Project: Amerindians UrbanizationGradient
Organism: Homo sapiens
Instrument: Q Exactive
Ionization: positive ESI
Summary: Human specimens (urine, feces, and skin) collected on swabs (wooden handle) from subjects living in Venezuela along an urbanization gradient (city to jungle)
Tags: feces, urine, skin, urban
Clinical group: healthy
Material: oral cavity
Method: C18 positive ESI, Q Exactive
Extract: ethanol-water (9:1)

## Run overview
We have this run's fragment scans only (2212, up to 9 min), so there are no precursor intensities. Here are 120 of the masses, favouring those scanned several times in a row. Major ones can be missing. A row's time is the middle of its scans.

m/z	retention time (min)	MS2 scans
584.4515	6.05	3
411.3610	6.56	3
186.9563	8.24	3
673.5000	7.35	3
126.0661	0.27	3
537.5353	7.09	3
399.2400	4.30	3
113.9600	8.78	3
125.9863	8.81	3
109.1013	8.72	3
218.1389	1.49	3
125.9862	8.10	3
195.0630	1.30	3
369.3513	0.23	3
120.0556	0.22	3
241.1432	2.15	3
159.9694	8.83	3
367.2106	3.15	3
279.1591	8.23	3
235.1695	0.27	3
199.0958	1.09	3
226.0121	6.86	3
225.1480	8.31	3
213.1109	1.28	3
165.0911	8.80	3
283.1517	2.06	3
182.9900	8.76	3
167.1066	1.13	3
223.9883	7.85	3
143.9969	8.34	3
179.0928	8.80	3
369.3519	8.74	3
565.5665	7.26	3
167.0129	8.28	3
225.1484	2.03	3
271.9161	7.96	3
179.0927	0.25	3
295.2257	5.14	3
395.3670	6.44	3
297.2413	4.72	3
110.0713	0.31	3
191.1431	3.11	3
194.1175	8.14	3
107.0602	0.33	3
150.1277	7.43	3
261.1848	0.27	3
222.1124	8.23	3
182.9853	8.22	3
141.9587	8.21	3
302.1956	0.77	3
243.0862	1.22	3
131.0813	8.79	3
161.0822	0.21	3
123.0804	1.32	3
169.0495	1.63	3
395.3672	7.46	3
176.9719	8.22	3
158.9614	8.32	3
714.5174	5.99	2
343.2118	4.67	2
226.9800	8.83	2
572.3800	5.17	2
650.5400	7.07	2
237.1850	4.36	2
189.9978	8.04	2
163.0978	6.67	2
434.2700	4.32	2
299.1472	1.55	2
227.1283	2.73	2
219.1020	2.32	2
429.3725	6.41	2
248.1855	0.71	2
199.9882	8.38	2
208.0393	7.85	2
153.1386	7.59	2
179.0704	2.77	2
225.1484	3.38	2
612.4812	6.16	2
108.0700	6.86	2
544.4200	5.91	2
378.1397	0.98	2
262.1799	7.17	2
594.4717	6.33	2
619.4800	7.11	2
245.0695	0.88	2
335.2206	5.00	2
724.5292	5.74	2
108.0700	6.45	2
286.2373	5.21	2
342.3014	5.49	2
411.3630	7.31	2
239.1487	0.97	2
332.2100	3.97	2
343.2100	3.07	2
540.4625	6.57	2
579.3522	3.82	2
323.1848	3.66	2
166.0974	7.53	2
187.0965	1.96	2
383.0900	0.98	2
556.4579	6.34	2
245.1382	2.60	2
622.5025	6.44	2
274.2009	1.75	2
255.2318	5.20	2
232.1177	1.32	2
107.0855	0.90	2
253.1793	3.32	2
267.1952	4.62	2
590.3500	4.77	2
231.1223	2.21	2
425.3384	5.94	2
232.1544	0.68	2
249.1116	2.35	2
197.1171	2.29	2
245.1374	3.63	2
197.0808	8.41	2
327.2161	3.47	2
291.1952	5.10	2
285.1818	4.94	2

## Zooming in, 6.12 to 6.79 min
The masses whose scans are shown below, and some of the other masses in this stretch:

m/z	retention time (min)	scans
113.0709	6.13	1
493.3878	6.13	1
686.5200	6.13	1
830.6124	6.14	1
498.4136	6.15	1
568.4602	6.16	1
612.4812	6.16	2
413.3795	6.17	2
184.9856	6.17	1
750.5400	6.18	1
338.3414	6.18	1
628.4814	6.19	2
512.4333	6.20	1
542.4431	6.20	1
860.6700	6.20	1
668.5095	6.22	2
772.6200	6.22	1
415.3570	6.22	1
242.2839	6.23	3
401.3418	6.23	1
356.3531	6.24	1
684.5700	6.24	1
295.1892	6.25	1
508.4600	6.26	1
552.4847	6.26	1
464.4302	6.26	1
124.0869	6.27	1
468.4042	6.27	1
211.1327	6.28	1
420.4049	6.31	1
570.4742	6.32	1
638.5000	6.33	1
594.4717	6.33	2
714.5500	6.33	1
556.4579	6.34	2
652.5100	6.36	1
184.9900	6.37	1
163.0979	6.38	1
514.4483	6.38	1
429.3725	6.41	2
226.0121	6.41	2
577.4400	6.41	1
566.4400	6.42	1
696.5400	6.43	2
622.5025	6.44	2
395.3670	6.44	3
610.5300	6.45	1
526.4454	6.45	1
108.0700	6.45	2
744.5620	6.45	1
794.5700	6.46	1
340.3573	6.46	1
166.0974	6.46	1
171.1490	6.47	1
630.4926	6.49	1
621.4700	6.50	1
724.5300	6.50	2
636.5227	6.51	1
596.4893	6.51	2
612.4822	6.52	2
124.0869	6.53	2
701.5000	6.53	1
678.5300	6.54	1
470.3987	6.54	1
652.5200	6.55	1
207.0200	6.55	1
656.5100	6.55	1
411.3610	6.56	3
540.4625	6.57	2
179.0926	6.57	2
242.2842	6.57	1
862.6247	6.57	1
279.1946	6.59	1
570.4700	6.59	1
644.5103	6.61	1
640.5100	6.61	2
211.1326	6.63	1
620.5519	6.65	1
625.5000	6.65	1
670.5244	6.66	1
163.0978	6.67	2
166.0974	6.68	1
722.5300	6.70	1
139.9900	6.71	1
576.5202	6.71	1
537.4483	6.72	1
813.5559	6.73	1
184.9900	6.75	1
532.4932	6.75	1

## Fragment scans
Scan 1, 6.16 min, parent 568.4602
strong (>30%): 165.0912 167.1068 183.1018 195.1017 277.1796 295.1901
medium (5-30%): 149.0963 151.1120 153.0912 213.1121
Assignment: Ion C33H62NO6+, likely [M+NH4]+ of C33H58O6; structure open. (p = 0.97).
Peaks: 149.0963 = C10H13O+; 151.1120 = C10H15O+; 153.0912 = C9H13O2+; 165.0912 = C10H13O2+; 167.1068 = C10H15O2+; 183.1018 = C10H15O3+; 195.1017 = C11H15O3+; 213.1121 = C11H17O4+; 277.1796 = C17H25O3+; 295.1901 = C17H27O4+

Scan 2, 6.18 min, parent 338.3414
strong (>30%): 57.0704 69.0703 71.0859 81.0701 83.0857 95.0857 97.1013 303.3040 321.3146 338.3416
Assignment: The ion is C22H44NO+. (p = 1.00). Class: Fatty Acyls.
Peaks: 57.0704 = C4H9+; 69.0703 = C5H9+; 71.0859 = C5H11+; 81.0701 = C6H9+; 83.0857 = C6H11+; 95.0857 = C7H11+; 97.1013 = C7H13+; 303.3040 = C22H39+ (H2O + NH3 lost); 321.3146 = C22H41O+ (NH3 lost); 338.3416 = C22H44NO+ precursor

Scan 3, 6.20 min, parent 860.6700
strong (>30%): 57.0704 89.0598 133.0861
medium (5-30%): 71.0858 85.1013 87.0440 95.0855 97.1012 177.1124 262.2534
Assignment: Best ion formula, uncertain: C44H94NO14+. (p = 0.67).
Chance of each structure for C44H90O14 [M+NH4]+: CCCCCCCCCCCCCCCCCCOCCOCCOCCOCCOCCOCCOCCOCCOCCOCCOCCOCCOCCO (0.29); not listed (0.71)
Peaks: 57.0704 = C4H9+; 71.0858 = C5H11+; 85.1013 = C6H13+; 87.0440 = C4H7O2+; 89.0598 = C4H9O2+; 95.0855 = C7H11+; 97.1012 = C7H13+; 177.1124 = C8H17O4+; 262.2534 = C18H32N+

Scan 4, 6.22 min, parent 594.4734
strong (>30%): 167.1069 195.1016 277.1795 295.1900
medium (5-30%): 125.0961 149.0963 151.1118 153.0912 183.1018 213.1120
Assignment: Ion C35H64NO6+, likely [M+NH4]+ of C35H60O6; structure open. (p = 0.94).
Peaks: 149.0963 = C10H13O+; 151.1118 = C10H15O+; 153.0912 = C9H13O2+; 167.1069 = C10H15O2+; 183.1018 = C10H15O3+; 195.1016 = C11H15O3+; 213.1120 = C11H17O4+; 277.1795 = C17H25O3+; 295.1900 = C17H27O4+

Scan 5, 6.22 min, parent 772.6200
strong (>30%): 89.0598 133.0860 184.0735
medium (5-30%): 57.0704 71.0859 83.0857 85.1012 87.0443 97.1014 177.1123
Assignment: [M+H]+ of PC O-36:2, C44H86NO7P (rule-based lipid annotation).
Peaks: 57.0704 = C4H9+; 71.0859 = C5H11+; 83.0857 = C6H11+; 85.1012 = C6H13+; 87.0443 = C4H7O2+; 97.1014 = C7H13+; 184.0735 = C5H15NO4P+

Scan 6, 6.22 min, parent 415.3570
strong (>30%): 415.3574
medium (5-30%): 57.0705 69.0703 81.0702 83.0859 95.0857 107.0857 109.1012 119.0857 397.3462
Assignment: The ion is C28H47O2+. (p = 1.00). Class: Steroids and steroid derivatives.
Peaks: 57.0705 = C4H9+; 69.0703 = C5H9+; 81.0702 = C6H9+; 83.0859 = C6H11+; 95.0857 = C7H11+; 107.0857 = C8H11+; 109.1012 = C8H13+; 119.0857 = C9H11+; 397.3462 = C28H45O+ (H2O lost); 415.3574 = C28H47O2+ precursor

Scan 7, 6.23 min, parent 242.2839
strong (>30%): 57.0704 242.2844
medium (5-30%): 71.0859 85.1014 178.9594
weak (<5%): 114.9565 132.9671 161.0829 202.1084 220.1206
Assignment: The ion is C16H36N+. (p = 1.00). Class: Organonitrogen compounds.
Peaks: 57.0704 = C4H9+; 71.0859 = C5H11+; 85.1014 = C6H13+; 242.2844 = C16H36N+ precursor

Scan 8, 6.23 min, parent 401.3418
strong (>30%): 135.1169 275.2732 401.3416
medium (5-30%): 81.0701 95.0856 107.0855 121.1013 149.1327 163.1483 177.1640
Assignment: The ion is C27H45O2+. (p = 0.99).
Peaks: 81.0701 = C6H9+; 95.0856 = C7H11+; 107.0855 = C8H11+; 135.1169 = C10H15+; 149.1327 = C11H17+; 163.1483 = C12H19+; 177.1640 = C13H21+; 275.2732 = C20H35+; 401.3416 = C27H45O2+ precursor

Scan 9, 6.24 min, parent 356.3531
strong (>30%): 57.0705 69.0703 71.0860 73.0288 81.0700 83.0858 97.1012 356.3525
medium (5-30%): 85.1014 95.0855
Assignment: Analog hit: FA 22:1 | [M+H]+ | delta +17.0265 | +H3N. That gives C22H46NO2+. Likely change: ammonia added, most simply the ammonium adduct of the same compound. Treat the relationship as a lead only.
Peaks: 57.0705 = C4H9+; 69.0703 = C5H9+; 71.0860 = C5H11+; 81.0700 = C6H9+; 83.0858 = C6H11+; 85.1014 = C6H13+; 95.0855 = C7H11+; 97.1012 = C7H13+; 356.3525 = C22H46NO2+ precursor

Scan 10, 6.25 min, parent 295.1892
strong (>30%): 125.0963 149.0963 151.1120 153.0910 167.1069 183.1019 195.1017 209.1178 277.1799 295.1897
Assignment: The ion is C17H27O4+. (p = 0.99).
Peaks: 149.0963 = C10H13O+; 151.1120 = C10H15O+; 153.0910 = C9H13O2+; 167.1069 = C10H15O2+; 183.1019 = C10H15O3+; 195.1017 = C11H15O3+; 209.1178 = C12H17O3+ (C5H10O lost); 277.1799 = C17H25O3+ (H2O lost); 295.1897 = C17H27O4+ precursor

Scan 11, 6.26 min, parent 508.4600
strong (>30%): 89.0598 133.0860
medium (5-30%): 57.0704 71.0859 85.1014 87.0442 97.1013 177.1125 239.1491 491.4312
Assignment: Ion C28H62NO6+, likely [M+NH4]+ of C28H58O6; structure open. (p = 0.92). Class: Organooxygen compounds.
Chance of each structure for C28H58O6 [M+NH4]+: 2-[2-[2-[2-(2-octadecoxyethoxy)ethoxy]ethoxy]ethoxy]ethanol, CCCCCCCCCCCCCCCCCCOCCOCCOCCOCCOCCO (0.49); not listed (0.51)
Peaks: 57.0704 = C4H9+; 71.0859 = C5H11+; 85.1014 = C6H13+; 87.0442 = C4H7O2+; 97.1013 = C7H13+; 239.1491 = C10H23O6+; 491.4312 = C28H59O6+ (NH3 lost)

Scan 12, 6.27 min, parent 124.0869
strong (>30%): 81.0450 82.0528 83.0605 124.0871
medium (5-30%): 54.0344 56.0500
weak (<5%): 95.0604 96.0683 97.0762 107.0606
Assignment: The ion is C6H10N3+. (p = 1.00).
Peaks: 54.0344 = C3H4N+ (C3H6N2 lost); 56.0500 = C3H6N+ (C3H4N2 lost); 81.0450 = C4H5N2+ (C2H5N lost); 83.0605 = C4H7N2+ (C2H3N lost); 95.0604 = C5H7N2+ (CH3N lost); 97.0762 = C5H9N2+ (HCN lost); 107.0606 = C6H7N2+ (NH3 lost); 124.0871 = C6H10N3+ precursor

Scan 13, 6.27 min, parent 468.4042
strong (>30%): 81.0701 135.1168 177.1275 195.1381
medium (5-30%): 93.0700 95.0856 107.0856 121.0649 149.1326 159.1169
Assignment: Ion C28H54NO4+, likely [M+NH4]+ of C28H50O4; structure open. (p = 0.93).
Peaks: 81.0701 = C6H9+; 93.0700 = C7H9+; 95.0856 = C7H11+; 107.0856 = C8H11+; 121.0649 = C8H9O+; 135.1168 = C10H15+; 149.1326 = C11H17+; 159.1169 = C12H15+; 177.1275 = C12H17O+; 195.1381 = C12H19O2+

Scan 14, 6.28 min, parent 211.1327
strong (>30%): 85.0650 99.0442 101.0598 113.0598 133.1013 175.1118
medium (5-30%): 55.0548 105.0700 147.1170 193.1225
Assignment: The ion is C12H19O3+. (p = 1.00).
Peaks: 55.0548 = C4H7+; 85.0650 = C5H9O+; 99.0442 = C5H7O2+; 101.0598 = C5H9O2+; 105.0700 = C8H9+; 113.0598 = C6H9O2+ (C6H10O lost); 147.1170 = C11H15+ (CH2O2 + H2O lost); 175.1118 = C12H15O+ (2 H2O lost); 193.1225 = C12H17O2+ (H2O lost)

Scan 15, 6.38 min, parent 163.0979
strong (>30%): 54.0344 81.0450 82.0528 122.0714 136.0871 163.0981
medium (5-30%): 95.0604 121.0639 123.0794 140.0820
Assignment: The ion is C8H11N4+. (p = 1.00).
Peaks: 54.0344 = C3H4N+; 81.0450 = C4H5N2+ (C4H6N2 lost); 95.0604 = C5H7N2+ (C3H4N2 lost); 121.0639 = C6H7N3+•; 122.0714 = C6H8N3+ (C2H3N lost); 136.0871 = C7H10N3+ (HCN lost); 163.0981 = C8H11N4+ precursor

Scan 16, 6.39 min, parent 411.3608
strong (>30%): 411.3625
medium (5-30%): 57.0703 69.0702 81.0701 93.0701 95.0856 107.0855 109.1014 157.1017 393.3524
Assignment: The ion is C29H47O+. (p = 1.00). Class: Steroids and steroid derivatives.
Peaks: 57.0703 = C4H9+; 69.0702 = C5H9+; 81.0701 = C6H9+; 93.0701 = C7H9+; 95.0856 = C7H11+; 107.0855 = C8H11+; 109.1014 = C8H13+; 157.1017 = C12H13+; 393.3524 = C29H45+ (H2O lost); 411.3625 = C29H47O+ precursor

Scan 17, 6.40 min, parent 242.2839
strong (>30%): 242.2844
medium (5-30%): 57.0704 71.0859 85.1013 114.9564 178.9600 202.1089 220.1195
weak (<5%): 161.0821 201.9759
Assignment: The ion is C16H36N+. (p = 1.00). Class: Organonitrogen compounds.
Peaks: 57.0704 = C4H9+; 71.0859 = C5H11+; 85.1013 = C6H13+; 242.2844 = C16H36N+ precursor

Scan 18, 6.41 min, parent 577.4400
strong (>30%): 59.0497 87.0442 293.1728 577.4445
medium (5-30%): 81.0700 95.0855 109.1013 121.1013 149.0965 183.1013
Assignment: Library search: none. No confident formula. Fragments with one fitting formula: 149.0965 C10H13O+, 109.1013 C8H13+, 95.0855 C7H11+, 87.0442 C4H7O2+, 81.0700 C6H9+, 59.0497 C3H7O+.

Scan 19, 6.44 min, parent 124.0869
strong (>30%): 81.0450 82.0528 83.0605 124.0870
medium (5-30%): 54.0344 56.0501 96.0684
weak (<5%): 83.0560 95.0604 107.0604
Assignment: The ion is C6H10N3+. (p = 1.00).
Peaks: 54.0344 = C3H4N+ (C3H6N2 lost); 56.0501 = C3H6N+ (C3H4N2 lost); 81.0450 = C4H5N2+ (C2H5N lost); 83.0605 = C4H7N2+ (C2H3N lost); 95.0604 = C5H7N2+ (CH3N lost); 107.0604 = C6H7N2+ (NH3 lost); 124.0870 = C6H10N3+ precursor

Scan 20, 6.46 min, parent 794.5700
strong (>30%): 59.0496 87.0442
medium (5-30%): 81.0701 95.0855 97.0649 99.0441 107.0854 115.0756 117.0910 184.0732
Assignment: Best ion formula, uncertain: C45H81NO8P+. (p = 0.59).
Peaks: 59.0496 = C3H7O+; 81.0701 = C6H9+; 87.0442 = C4H7O2+; 95.0855 = C7H11+; 97.0649 = C6H9O+; 99.0441 = C5H7O2+; 107.0854 = C8H11+; 115.0756 = C6H11O2+; 117.0910 = C6H13O2+; 184.0732 = C5H15NO4P+

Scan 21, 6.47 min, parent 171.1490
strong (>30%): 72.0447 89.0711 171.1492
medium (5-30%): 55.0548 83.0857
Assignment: Ion C9H19N2O+, likely [M+H]+ of C9H18N2O; structure open. (p = 0.90).
Chance of each structure for C9H18N2O [M+H]+: 3-Cyclohexyl-1,1-dimethylurea, CN(C)C(=O)NC1CCCCC1 (0.28); not listed (0.72)
Peaks: 55.0548 = C4H7+; 72.0447 = C3H6NO+ (C6H13N lost); 83.0857 = C6H11+ (C3H8N2O lost); 89.0711 = C3H9N2O+ (C6H10 lost); 171.1492 = C9H19N2O+ precursor

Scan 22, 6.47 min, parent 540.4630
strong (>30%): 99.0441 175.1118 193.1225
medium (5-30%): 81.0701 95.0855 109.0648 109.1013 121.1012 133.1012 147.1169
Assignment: C32H62NO5+ fits the precursor's mass; [M+NH4]+ of C32H58O5. Structure not assigned.
Peaks: 81.0701 = C6H9+; 95.0855 = C7H11+; 99.0441 = C5H7O2+; 109.0648 = C7H9O+; 109.1013 = C8H13+; 147.1169 = C11H15+; 175.1118 = C12H15O+; 193.1225 = C12H17O2+

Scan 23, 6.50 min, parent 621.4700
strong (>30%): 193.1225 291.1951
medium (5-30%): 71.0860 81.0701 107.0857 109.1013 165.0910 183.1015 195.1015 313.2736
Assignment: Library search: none. Candidate ion formulas, none certain: C37H65O7+, score 0.59; C35H66NaO7+, score 0.17; C32H65N2O9+, score 0.15. If right, neutral C37H64O7, [M+H]+. If C37H65O7+: fragment formulas: 313.2736 C19H37O3+, 291.1951 C18H27O3+, 195.1015 C11H15O3+, 193.1225 C12H17O2+, 183.1015 C10H15O3+, 165.0910 C10H13O2+, 109.1013 C8H13+, 107.0857 C8H11+, 81.0701 C6H9+, 71.0860 C5H11+.

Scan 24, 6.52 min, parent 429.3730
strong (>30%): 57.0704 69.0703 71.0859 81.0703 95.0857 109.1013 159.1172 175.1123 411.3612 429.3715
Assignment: The ion is C29H49O2+. (p = 1.00). Class: Steroids and steroid derivatives.
Peaks: 57.0704 = C4H9+; 69.0703 = C5H9+; 71.0859 = C5H11+; 81.0703 = C6H9+; 95.0857 = C7H11+; 109.1013 = C8H13+; 159.1172 = C12H15+; 175.1123 = C12H15O+; 411.3612 = C29H47O+ (H2O lost); 429.3715 = C29H49O2+ precursor

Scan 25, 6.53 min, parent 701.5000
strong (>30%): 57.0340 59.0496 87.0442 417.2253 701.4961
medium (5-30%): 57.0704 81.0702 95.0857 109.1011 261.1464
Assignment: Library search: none. No confident formula. Fragments with one fitting formula: 109.1011 C8H13+, 95.0857 C7H11+, 87.0442 C4H7O2+, 81.0702 C6H9+, 59.0496 C3H7O+, 57.0704 C4H9+, 57.0340 C3H5O+.

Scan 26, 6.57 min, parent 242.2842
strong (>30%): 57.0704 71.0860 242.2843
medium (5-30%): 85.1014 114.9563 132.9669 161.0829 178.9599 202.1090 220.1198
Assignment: The ion is C16H36N+. (p = 1.00). Class: Organonitrogen compounds.
Peaks: 57.0704 = C4H9+; 71.0860 = C5H11+; 85.1014 = C6H13+; 242.2843 = C16H36N+ precursor

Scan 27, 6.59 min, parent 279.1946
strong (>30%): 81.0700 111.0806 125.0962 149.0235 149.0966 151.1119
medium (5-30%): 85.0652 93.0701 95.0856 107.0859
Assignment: The ion is C17H27O3+. (p = 1.00).
Peaks: 81.0700 = C6H9+; 85.0652 = C5H9O+; 93.0701 = C7H9+; 95.0856 = C7H11+; 107.0859 = C8H11+; 111.0806 = C7H11O+; 149.0966 = C10H13O+; 151.1119 = C10H15O+

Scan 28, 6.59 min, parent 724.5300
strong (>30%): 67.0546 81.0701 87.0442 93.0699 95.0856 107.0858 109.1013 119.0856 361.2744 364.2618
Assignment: The ion is C41H75NO7P+. (p = 1.00). Class: Glycerophospholipids.
Peaks: 67.0546 = C5H7+; 81.0701 = C6H9+; 87.0442 = C4H7O2+; 93.0699 = C7H9+; 95.0856 = C7H11+; 107.0858 = C8H11+; 109.1013 = C8H13+; 119.0856 = C9H11+; 361.2744 = C23H37O3+; 364.2618 = C18H39NO4P+

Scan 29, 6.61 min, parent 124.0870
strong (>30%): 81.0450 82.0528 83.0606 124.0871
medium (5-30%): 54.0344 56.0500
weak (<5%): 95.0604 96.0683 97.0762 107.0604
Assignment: The ion is C6H10N3+. (p = 1.00).
Peaks: 54.0344 = C3H4N+ (C3H6N2 lost); 56.0500 = C3H6N+ (C3H4N2 lost); 81.0450 = C4H5N2+ (C2H5N lost); 83.0606 = C4H7N2+ (C2H3N lost); 95.0604 = C5H7N2+ (CH3N lost); 97.0762 = C5H9N2+ (HCN lost); 107.0604 = C6H7N2+ (NH3 lost); 124.0871 = C6H10N3+ precursor

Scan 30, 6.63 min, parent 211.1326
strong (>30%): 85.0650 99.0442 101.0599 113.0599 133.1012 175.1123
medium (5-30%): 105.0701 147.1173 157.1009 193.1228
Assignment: The ion is C12H19O3+. (p = 1.00).
Peaks: 85.0650 = C5H9O+; 99.0442 = C5H7O2+; 101.0599 = C5H9O2+; 105.0701 = C8H9+; 113.0599 = C6H9O2+ (C6H10O lost); 147.1173 = C11H15+ (CH2O2 + H2O lost); 157.1009 = C12H13+ (3 H2O lost); 175.1123 = C12H15O+ (2 H2O lost); 193.1228 = C12H17O2+ (H2O lost)

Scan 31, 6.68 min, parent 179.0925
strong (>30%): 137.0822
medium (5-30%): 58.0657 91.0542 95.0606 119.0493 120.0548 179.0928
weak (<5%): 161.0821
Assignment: The ion is C8H11N4O+. (p = 0.99).
Peaks: 58.0657 = C3H8N+; 95.0606 = C5H7N2+ (C3H4N2O lost); 137.0822 = C6H9N4+ (C2H2O lost); 161.0821 = C8H9N4+ (H2O lost); 179.0928 = C8H11N4O+ precursor

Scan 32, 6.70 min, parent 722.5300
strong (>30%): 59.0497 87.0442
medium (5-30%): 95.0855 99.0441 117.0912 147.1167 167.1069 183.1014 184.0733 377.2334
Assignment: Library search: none. Candidate ion formulas, none certain: C38H77NO9P+, score 0.18. Fragments with one fitting formula: 147.1167 C11H15+, 117.0912 C6H13O2+, 99.0441 C5H7O2+, 95.0855 C7H11+, 87.0442 C4H7O2+, 59.0497 C3H7O+.

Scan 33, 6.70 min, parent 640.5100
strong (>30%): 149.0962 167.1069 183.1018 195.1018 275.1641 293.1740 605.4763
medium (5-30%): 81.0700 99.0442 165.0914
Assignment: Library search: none. No confident formula. Fragments with one fitting formula: 149.0962 C10H13O+, 99.0442 C5H7O2+, 81.0700 C6H9+.

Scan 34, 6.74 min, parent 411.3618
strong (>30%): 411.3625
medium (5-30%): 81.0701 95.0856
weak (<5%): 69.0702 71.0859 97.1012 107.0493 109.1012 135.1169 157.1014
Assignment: The ion is C29H47O+. (p = 1.00). Class: Steroids and steroid derivatives.
Peaks: 69.0702 = C5H9+; 71.0859 = C5H11+; 81.0701 = C6H9+; 95.0856 = C7H11+; 97.1012 = C7H13+; 107.0493 = C7H7O+; 109.1012 = C8H13+; 135.1169 = C10H15+; 157.1014 = C12H13+; 411.3625 = C29H47O+ precursor

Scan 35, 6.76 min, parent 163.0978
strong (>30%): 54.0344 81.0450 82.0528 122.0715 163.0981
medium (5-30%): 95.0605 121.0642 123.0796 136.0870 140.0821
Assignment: The ion is C8H11N4+. (p = 1.00).
Peaks: 54.0344 = C3H4N+; 81.0450 = C4H5N2+ (C4H6N2 lost); 95.0605 = C5H7N2+ (C3H4N2 lost); 121.0642 = C6H7N3+•; 122.0715 = C6H8N3+ (C2H3N lost); 136.0870 = C7H10N3+ (HCN lost); 163.0981 = C8H11N4+ precursor

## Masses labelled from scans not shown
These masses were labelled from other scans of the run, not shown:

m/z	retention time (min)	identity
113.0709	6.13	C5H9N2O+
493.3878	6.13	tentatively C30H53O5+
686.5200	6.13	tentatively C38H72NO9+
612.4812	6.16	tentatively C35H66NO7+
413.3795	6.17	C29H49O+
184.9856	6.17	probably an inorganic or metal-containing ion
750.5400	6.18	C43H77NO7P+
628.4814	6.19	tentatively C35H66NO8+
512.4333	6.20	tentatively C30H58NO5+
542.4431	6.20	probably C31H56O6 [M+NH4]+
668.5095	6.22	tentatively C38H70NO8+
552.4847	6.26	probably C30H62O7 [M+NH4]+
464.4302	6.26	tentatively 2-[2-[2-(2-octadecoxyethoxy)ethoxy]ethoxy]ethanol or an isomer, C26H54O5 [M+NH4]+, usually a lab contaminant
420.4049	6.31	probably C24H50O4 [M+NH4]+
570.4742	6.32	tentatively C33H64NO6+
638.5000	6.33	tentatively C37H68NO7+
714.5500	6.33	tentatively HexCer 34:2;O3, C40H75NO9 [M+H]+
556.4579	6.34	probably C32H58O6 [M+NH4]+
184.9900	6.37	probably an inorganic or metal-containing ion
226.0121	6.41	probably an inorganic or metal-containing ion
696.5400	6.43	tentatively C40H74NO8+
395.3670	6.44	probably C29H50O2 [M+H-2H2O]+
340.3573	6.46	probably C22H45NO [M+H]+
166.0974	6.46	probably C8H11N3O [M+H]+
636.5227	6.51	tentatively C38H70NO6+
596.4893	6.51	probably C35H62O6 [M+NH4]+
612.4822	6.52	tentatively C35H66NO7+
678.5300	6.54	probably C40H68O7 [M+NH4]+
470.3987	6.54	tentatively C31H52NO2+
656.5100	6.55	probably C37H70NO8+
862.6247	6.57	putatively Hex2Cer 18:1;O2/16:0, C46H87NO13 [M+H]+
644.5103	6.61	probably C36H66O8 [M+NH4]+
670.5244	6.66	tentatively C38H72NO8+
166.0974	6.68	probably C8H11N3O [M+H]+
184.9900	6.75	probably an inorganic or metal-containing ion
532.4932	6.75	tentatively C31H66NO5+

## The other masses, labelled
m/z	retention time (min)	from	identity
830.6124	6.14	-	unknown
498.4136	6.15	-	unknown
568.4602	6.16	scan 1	probably C33H58O6 [M+NH4]+
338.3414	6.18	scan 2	C22H44NO+
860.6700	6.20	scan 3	tentatively C44H94NO14+
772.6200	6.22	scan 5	PC O-36:2, C44H86NO7P [M+H]+
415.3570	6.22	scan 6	C28H47O2+
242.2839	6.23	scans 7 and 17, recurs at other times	C16H36N+ (perhaps background, or a peak's tail)
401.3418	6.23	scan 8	C27H45O2+
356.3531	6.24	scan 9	C22H46NO2+
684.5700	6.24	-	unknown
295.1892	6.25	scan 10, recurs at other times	C17H27O4+ (perhaps background, or a peak's tail)
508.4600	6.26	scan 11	probably C28H58O6 [M+NH4]+
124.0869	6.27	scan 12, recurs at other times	C6H10N3+ (perhaps background, or a peak's tail)
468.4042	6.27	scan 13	probably C28H50O4 [M+NH4]+
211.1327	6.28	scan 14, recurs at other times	C12H19O3+ (perhaps background, or a peak's tail)
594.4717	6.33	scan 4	probably C35H60O6 [M+NH4]+
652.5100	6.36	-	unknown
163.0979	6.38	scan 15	C8H11N4+
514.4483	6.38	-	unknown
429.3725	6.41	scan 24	C29H49O2+
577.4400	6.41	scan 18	unknown
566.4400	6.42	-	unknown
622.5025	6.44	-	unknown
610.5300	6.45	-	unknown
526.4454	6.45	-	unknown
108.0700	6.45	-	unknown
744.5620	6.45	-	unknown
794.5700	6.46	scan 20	tentatively C45H81NO8P+
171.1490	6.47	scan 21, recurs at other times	probably C9H18N2O [M+H]+ (perhaps background, or a peak's tail)
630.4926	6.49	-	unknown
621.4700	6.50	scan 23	unknown
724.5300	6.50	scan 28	C41H75NO7P+
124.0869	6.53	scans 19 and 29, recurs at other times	C6H10N3+ (perhaps background, or a peak's tail)
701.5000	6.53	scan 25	unknown
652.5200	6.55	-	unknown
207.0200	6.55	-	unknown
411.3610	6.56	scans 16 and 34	C29H47O+
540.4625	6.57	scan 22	probably C32H58O5 [M+NH4]+
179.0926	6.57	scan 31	C8H11N4O+
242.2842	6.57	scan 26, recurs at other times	C16H36N+ (perhaps background, or a peak's tail)
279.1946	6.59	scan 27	C17H27O3+
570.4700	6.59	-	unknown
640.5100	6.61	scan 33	unknown
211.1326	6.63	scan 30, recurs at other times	C12H19O3+ (perhaps background, or a peak's tail)
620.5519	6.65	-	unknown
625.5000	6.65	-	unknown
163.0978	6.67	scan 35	C8H11N4+
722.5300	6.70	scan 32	unknown
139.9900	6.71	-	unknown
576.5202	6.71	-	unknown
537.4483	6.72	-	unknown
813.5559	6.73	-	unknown